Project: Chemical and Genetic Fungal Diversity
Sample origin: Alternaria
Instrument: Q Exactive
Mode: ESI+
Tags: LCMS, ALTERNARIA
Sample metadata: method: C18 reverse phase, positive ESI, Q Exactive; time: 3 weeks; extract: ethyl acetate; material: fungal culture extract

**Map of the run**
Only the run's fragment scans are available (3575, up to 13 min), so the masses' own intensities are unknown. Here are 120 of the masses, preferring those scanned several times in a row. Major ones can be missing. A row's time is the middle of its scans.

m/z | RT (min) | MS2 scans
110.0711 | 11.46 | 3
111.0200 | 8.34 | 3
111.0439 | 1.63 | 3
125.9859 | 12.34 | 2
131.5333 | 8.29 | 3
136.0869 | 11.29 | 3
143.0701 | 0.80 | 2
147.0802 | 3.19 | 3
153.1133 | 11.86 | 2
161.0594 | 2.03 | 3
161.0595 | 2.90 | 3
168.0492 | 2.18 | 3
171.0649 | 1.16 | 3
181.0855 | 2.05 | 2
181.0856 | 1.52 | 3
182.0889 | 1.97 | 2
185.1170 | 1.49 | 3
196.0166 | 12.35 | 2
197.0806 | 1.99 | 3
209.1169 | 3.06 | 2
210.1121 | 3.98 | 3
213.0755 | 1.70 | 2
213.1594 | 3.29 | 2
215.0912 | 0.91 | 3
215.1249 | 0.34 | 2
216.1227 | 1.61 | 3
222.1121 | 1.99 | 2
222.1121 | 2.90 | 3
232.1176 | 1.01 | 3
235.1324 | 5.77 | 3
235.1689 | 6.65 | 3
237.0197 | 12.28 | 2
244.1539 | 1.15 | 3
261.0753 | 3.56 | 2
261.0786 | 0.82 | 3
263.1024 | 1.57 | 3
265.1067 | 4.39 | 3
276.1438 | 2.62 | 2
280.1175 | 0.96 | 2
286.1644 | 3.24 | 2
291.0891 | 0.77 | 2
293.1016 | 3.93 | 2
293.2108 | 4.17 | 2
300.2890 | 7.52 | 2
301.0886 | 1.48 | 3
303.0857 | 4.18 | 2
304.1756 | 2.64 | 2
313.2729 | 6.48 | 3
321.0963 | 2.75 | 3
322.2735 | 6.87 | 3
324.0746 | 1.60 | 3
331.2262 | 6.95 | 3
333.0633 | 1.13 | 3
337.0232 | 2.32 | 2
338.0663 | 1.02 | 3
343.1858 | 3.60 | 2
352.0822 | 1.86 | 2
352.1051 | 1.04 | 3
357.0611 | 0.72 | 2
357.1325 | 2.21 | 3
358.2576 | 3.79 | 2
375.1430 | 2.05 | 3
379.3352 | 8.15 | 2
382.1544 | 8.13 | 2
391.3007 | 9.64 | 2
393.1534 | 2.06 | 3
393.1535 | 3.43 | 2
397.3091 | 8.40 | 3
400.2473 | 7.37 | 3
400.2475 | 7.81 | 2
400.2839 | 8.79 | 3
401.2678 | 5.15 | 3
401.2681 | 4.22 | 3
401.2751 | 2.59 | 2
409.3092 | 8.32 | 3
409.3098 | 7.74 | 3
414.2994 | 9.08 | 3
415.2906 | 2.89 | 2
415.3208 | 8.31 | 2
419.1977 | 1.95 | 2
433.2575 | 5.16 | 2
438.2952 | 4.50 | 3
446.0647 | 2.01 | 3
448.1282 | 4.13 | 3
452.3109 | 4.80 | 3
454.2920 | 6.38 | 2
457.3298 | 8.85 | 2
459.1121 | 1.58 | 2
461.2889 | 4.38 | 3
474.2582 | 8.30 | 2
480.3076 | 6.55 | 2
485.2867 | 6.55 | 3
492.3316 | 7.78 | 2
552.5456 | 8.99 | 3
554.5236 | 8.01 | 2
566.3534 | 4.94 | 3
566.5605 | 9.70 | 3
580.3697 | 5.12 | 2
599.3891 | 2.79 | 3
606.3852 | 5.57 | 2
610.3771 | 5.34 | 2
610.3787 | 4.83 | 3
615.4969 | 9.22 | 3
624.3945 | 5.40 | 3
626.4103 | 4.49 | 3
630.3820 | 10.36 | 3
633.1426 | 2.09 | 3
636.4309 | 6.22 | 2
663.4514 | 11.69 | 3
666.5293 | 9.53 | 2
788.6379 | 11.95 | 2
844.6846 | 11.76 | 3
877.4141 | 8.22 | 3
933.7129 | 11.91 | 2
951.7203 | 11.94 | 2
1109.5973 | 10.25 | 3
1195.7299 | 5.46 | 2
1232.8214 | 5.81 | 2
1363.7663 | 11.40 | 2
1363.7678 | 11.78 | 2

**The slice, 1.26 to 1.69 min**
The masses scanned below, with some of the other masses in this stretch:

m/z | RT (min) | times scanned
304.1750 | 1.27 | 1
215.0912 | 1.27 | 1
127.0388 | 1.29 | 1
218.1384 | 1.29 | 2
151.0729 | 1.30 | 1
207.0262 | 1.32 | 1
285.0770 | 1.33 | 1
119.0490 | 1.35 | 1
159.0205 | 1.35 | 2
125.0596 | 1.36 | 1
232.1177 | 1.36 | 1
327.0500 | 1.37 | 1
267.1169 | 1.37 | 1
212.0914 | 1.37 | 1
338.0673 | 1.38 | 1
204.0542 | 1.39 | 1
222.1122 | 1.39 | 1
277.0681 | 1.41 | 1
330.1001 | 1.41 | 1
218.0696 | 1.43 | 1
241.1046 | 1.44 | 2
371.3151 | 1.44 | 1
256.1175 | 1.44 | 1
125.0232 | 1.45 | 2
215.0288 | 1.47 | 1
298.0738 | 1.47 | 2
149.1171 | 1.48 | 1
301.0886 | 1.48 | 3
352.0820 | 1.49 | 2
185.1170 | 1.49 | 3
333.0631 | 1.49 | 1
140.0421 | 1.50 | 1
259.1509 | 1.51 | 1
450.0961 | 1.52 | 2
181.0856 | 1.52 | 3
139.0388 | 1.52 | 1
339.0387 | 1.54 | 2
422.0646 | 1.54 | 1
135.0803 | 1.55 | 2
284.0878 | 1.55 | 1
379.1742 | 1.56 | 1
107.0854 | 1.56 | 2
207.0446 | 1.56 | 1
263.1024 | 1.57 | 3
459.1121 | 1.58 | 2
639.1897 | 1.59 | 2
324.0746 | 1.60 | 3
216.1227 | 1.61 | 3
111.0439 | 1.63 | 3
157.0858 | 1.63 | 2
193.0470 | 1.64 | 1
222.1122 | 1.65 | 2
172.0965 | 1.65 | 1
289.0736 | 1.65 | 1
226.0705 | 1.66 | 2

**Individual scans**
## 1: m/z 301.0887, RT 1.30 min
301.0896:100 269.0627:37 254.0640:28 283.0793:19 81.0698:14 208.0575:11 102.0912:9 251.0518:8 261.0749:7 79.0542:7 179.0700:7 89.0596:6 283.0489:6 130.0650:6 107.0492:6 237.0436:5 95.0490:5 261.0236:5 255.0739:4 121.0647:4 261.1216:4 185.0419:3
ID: Mass differences fit H2O to 283.0793, CH4O to 269.0627. Assigned product ions: 283.0793 C11H16NaO7+, 269.0627 C10H14NaO7+. Best ion formula, uncertain: C11H18NaO8+.

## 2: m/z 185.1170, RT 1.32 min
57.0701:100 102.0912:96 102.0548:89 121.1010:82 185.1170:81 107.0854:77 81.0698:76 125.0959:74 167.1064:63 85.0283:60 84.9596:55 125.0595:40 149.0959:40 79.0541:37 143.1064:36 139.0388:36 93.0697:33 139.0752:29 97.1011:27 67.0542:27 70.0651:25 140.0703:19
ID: Mass differences fit H2O to 167.1064, 2 H2O to 149.0959, C2H4O2 to 125.0959, CH2O2 + H2O to 121.1010. Small ions: 125.0959 C8H13O+, 121.1010 C9H13+, 107.0854 C8H11+, 81.0698 C6H9+, 57.0701 C4H9+. No confident formula. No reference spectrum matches.

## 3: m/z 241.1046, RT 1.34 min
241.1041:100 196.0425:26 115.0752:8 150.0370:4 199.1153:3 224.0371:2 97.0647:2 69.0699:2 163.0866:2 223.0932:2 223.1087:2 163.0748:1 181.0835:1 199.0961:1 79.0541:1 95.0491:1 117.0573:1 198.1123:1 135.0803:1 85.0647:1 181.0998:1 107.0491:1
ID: Best ion formula, uncertain: C10H18NaO5+. A better scan would help confirm this.

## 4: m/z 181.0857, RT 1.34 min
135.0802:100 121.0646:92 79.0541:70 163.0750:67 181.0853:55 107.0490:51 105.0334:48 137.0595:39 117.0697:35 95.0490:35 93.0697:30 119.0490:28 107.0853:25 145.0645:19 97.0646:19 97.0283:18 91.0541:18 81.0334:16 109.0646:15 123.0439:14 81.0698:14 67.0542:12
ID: The ion is C10H13O3+.

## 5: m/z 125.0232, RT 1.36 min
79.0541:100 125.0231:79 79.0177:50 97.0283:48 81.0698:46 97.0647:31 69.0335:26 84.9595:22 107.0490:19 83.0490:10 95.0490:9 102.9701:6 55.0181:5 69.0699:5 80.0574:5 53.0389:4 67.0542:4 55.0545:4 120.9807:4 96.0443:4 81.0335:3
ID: Mass differences fit CO to 97.0283, CH2O2 to 79.0177. Assigned product ions: 97.0283 C5H5O2+, 79.0177 C5H3O+, 69.0335 C4H5O+. C6H5O3+; most likely C6H4O3 as [M+H]+. No structure assigned.

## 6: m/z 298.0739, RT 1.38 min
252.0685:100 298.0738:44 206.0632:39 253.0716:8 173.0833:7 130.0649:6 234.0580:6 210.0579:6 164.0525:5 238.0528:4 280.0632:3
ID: Peaks explained: 252.0685 C12H14NO3S+, 234.0580 C12H12NO2S+, 206.0632 C11H12NOS+, 130.0649 C9H8N+. The ion is C13H16NO5S+.

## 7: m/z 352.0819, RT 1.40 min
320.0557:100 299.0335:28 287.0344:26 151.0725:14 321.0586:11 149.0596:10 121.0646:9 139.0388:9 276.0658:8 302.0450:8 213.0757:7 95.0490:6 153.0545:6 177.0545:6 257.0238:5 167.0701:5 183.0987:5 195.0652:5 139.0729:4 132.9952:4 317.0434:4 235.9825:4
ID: Mass differences fit CH4O to 320.0557. Tentatively CC(=O)Nc1ccc(C(O)C(CO)NC(=O)C(Cl)Cl)cc1 (C13H16Cl2N2O4, [M+NH4]+). Likely class: Benzene and substituted derivatives. A better scan would help confirm this.
Ranked candidates for C13H16Cl2N2O4 [M+NH4]+:
- 61% CC(=O)Nc1ccc(C(O)C(CO)NC(=O)C(Cl)Cl)cc1
- 39% something else

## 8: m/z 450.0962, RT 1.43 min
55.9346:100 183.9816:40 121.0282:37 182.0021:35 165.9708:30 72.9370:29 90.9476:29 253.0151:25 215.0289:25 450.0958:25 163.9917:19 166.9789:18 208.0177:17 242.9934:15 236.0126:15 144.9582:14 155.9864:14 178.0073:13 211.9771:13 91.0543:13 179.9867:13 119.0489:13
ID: Small ions: 91.0543 C7H7+. No confident formula. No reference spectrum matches.

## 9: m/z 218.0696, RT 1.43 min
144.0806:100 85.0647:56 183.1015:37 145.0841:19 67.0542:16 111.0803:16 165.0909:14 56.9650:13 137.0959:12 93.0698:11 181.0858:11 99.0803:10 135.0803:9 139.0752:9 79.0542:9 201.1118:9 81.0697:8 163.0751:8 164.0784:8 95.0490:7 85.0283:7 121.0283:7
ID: Small ions: 144.0806 C10H10N+, 111.0803 C7H11O+, 99.0803 C6H11O+, 85.0647 C5H9O+, 67.0542 C5H7+. No confident formula. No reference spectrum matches.

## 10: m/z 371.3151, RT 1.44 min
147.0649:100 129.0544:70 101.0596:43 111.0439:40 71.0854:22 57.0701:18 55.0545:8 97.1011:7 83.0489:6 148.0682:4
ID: [M+H]+, C22H42O4, CCCCC(CC)COC(=O)CCCCC(=O)OCC(CC)CCCC, Di(2-ethylhexyl) adipate [level 2] No standard was run, so an isomer is possible. Class: Lipids and lipid-like molecules > Fatty Acyls.

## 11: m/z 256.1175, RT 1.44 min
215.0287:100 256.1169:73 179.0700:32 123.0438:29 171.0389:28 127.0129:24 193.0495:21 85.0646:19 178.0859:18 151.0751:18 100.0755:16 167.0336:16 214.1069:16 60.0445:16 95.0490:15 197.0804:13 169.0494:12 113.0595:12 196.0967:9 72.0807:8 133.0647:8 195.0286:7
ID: Mass differences fit C2H2O to 214.1069. C12H18NO5+; most likely C12H17NO5 as [M+H]+. No structure assigned. A better scan would help confirm this.

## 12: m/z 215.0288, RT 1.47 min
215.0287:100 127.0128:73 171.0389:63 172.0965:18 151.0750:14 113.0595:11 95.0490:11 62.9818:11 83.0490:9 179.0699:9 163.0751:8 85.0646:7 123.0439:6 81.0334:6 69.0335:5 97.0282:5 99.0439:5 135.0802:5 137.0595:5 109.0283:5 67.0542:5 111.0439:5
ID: Mass differences fit CO2 to 171.0389. No confident formula. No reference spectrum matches.

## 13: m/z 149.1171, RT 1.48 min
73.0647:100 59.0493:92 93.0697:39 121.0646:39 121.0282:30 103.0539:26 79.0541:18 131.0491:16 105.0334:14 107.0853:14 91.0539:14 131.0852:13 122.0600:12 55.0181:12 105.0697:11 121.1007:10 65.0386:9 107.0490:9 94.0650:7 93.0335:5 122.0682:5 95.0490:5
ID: C7H17O3+; most likely C7H16O3 as [M+H]+. No structure assigned.

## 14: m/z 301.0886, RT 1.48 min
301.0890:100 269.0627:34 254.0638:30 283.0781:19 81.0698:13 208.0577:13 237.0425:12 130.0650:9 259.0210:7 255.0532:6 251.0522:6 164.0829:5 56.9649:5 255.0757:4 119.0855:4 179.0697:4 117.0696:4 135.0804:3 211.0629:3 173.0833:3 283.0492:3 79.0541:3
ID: Reads as metal adduct ion.

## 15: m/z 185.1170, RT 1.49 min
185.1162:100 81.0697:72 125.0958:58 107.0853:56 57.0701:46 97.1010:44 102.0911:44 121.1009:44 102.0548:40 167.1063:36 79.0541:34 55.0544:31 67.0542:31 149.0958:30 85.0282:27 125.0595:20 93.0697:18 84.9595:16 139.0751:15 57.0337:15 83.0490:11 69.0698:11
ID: Mass differences fit H2O to 167.1063, 2 H2O to 149.0958, C2H4O2 to 125.0958, CH2O2 + H2O to 121.1009. Small ions: 125.0958 C8H13O+, 107.0853 C8H11+, 97.1010 C7H13+, 81.0697 C6H9+, 57.0701 C4H9+. No confident formula. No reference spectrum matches.

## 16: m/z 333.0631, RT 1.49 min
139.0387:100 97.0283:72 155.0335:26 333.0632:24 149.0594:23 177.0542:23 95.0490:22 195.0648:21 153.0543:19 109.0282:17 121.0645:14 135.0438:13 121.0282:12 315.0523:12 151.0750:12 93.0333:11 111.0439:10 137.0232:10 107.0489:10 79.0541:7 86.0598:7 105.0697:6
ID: Likely calcium adduct ion: CaC15H17O6+.

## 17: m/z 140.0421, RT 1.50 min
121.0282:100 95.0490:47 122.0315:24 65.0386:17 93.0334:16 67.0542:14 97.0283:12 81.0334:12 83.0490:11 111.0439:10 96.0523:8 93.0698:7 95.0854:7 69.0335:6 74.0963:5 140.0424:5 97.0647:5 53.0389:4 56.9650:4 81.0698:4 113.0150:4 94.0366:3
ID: C7H7O3+; most likely C7H6O3 as [M+H]+. No structure assigned. The selected precursor is its M+1 isotope peak.

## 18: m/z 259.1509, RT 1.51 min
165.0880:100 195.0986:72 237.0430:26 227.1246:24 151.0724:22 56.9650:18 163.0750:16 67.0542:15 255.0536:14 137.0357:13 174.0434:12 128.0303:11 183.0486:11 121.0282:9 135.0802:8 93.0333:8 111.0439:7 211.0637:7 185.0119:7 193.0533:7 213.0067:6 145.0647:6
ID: Mass differences fit CH4O to 227.1246. C9H19N6O3+; most likely C9H18N6O3 as [M+H]+. No structure assigned.
Ranked candidates for C9H18N6O3 [M+H]+:
- 33% COCNc1nc(NCOC)nc(NCOC)n1
- 9% COCNc1nc(N)nc(N(COC)COC)n1
- 6% 4-N,5-N,6-N-tris(methoxymethyl)triazine-4,5,6-triamine, COCNc1nnnc(NCOC)c1NCOC
- 52% something else

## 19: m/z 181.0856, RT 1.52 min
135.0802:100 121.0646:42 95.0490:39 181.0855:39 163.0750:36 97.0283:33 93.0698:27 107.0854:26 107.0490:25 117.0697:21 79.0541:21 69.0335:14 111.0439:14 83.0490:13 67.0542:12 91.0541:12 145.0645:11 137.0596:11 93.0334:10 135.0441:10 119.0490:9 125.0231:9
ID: The ion is C10H13O3+.

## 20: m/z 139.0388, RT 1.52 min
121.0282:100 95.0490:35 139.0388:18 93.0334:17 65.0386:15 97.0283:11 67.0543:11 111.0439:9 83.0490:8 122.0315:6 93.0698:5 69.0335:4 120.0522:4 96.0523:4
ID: The ion is C7H7O3+.

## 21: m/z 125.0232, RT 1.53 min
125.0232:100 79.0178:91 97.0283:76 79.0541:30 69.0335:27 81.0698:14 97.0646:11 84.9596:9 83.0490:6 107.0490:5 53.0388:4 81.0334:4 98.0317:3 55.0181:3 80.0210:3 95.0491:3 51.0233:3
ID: Mass differences fit CO to 97.0283, CH2O2 to 79.0178. C6H5O3+; most likely C6H4O3 as [M+H]+. No structure assigned.
Ranked candidates for C6H4O3 [M+H]+:
- 3% 2,5-Furandicarboxaldehyde, O=Cc1ccc(C=O)o1
- 3% 6-oxopyran-3-carbaldehyde, O=Cc1ccc(=O)oc1
- 3% 2-(5-oxofuran-2-ylidene)acetaldehyde, O=CC=C1C=CC(=O)O1
- 3% 7,8-dioxabicyclo[4.2.0]octa-1,3,5-trien-2-ol, Oc1cccc2ooc12
- 88% something else

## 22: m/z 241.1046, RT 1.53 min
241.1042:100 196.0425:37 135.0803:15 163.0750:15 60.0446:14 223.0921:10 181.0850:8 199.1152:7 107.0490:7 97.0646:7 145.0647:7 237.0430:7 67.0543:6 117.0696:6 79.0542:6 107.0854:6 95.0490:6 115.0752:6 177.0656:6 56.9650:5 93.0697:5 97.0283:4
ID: Best ion formula, uncertain: C10H18NaO5+. Another ion of the same compound would help confirm this.

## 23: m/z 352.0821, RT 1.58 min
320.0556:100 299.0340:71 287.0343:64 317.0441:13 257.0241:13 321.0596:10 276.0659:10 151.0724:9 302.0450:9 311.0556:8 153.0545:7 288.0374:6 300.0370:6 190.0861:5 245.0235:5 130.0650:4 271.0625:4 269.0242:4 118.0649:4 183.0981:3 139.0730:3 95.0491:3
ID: Mass differences fit CH4O to 320.0556, H2O + NH3 to 317.0441. C13H20Cl2N3O4+; most likely C13H16Cl2N2O4 as [M+NH4]+. No structure assigned. A better scan would help confirm this.
Ranked candidates for C13H16Cl2N2O4 [M+NH4]+:
- 34% CC(=O)Nc1ccc(C(O)C(CO)NC(=O)C(Cl)Cl)cc1
- 66% something else

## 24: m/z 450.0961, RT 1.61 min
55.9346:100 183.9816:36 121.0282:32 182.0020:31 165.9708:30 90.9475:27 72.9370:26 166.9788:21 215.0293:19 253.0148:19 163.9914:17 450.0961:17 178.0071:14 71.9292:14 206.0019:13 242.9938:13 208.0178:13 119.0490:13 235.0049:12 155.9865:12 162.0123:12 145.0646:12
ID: No confident formula. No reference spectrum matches.

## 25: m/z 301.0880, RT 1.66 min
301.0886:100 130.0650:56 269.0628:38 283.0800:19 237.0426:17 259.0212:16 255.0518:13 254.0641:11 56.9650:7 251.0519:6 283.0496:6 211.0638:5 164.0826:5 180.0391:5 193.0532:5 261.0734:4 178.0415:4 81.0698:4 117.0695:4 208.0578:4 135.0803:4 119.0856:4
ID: Reads as metal adduct ion.

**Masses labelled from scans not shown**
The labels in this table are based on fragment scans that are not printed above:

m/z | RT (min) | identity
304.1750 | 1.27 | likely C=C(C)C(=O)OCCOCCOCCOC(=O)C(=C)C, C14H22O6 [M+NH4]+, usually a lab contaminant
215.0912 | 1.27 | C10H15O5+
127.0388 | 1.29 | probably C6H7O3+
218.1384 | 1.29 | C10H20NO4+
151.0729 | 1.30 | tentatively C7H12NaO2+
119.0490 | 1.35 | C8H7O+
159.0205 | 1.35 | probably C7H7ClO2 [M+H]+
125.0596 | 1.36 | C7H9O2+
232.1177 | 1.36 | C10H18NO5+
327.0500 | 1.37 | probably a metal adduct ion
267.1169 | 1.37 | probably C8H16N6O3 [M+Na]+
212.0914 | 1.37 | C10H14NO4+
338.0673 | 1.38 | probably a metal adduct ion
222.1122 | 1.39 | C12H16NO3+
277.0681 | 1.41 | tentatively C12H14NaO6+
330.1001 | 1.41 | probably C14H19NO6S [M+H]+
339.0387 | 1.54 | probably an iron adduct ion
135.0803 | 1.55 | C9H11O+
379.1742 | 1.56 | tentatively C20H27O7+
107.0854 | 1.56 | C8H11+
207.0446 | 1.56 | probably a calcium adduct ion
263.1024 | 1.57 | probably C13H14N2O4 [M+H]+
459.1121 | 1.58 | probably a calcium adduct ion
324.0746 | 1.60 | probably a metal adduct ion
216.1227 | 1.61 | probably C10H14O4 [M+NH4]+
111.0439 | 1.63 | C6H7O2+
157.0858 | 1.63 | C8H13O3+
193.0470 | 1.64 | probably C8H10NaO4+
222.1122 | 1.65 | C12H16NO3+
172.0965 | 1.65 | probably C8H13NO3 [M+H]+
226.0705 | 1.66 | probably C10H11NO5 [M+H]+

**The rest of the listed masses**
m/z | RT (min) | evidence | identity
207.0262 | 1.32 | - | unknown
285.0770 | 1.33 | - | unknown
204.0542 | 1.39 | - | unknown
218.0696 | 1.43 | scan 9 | unknown
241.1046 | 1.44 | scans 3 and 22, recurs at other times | tentatively C10H18NaO5+ (perhaps background, or a peak's tail)
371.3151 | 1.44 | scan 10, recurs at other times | putatively Di(2-ethylhexyl) adipate, C22H42O4 [M+H]+, usually a lab contaminant (perhaps background, or a peak's tail)
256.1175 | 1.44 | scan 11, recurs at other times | probably C12H17NO5 [M+H]+ (perhaps background, or a peak's tail)
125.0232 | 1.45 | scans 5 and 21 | probably C6H4O3 [M+H]+
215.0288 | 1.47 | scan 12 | unknown
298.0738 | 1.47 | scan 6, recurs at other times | C13H16NO5S+ (perhaps background, or a peak's tail)
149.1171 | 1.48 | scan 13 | probably C7H16O3 [M+H]+
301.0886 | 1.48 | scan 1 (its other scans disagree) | tentatively C11H18NaO8+
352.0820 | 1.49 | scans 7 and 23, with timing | tentatively CC(=O)Nc1ccc(C(O)C(CO)NC(=O)C(Cl)Cl)cc1, C13H16Cl2N2O4 [M+NH4]+, though it may just be [M+Na]+ of the molecule that gives 330.1001 (C14H19NO6S)
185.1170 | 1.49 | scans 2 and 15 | unknown
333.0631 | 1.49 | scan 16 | probably a calcium adduct ion
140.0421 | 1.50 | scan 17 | perhaps an isotope peak of C7H7O3+
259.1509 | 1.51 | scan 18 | probably C9H18N6O3 [M+H]+
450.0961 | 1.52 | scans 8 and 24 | unknown
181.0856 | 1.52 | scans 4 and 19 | C10H13O3+
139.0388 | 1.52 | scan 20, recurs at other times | C7H7O3+ (perhaps background, or a peak's tail)
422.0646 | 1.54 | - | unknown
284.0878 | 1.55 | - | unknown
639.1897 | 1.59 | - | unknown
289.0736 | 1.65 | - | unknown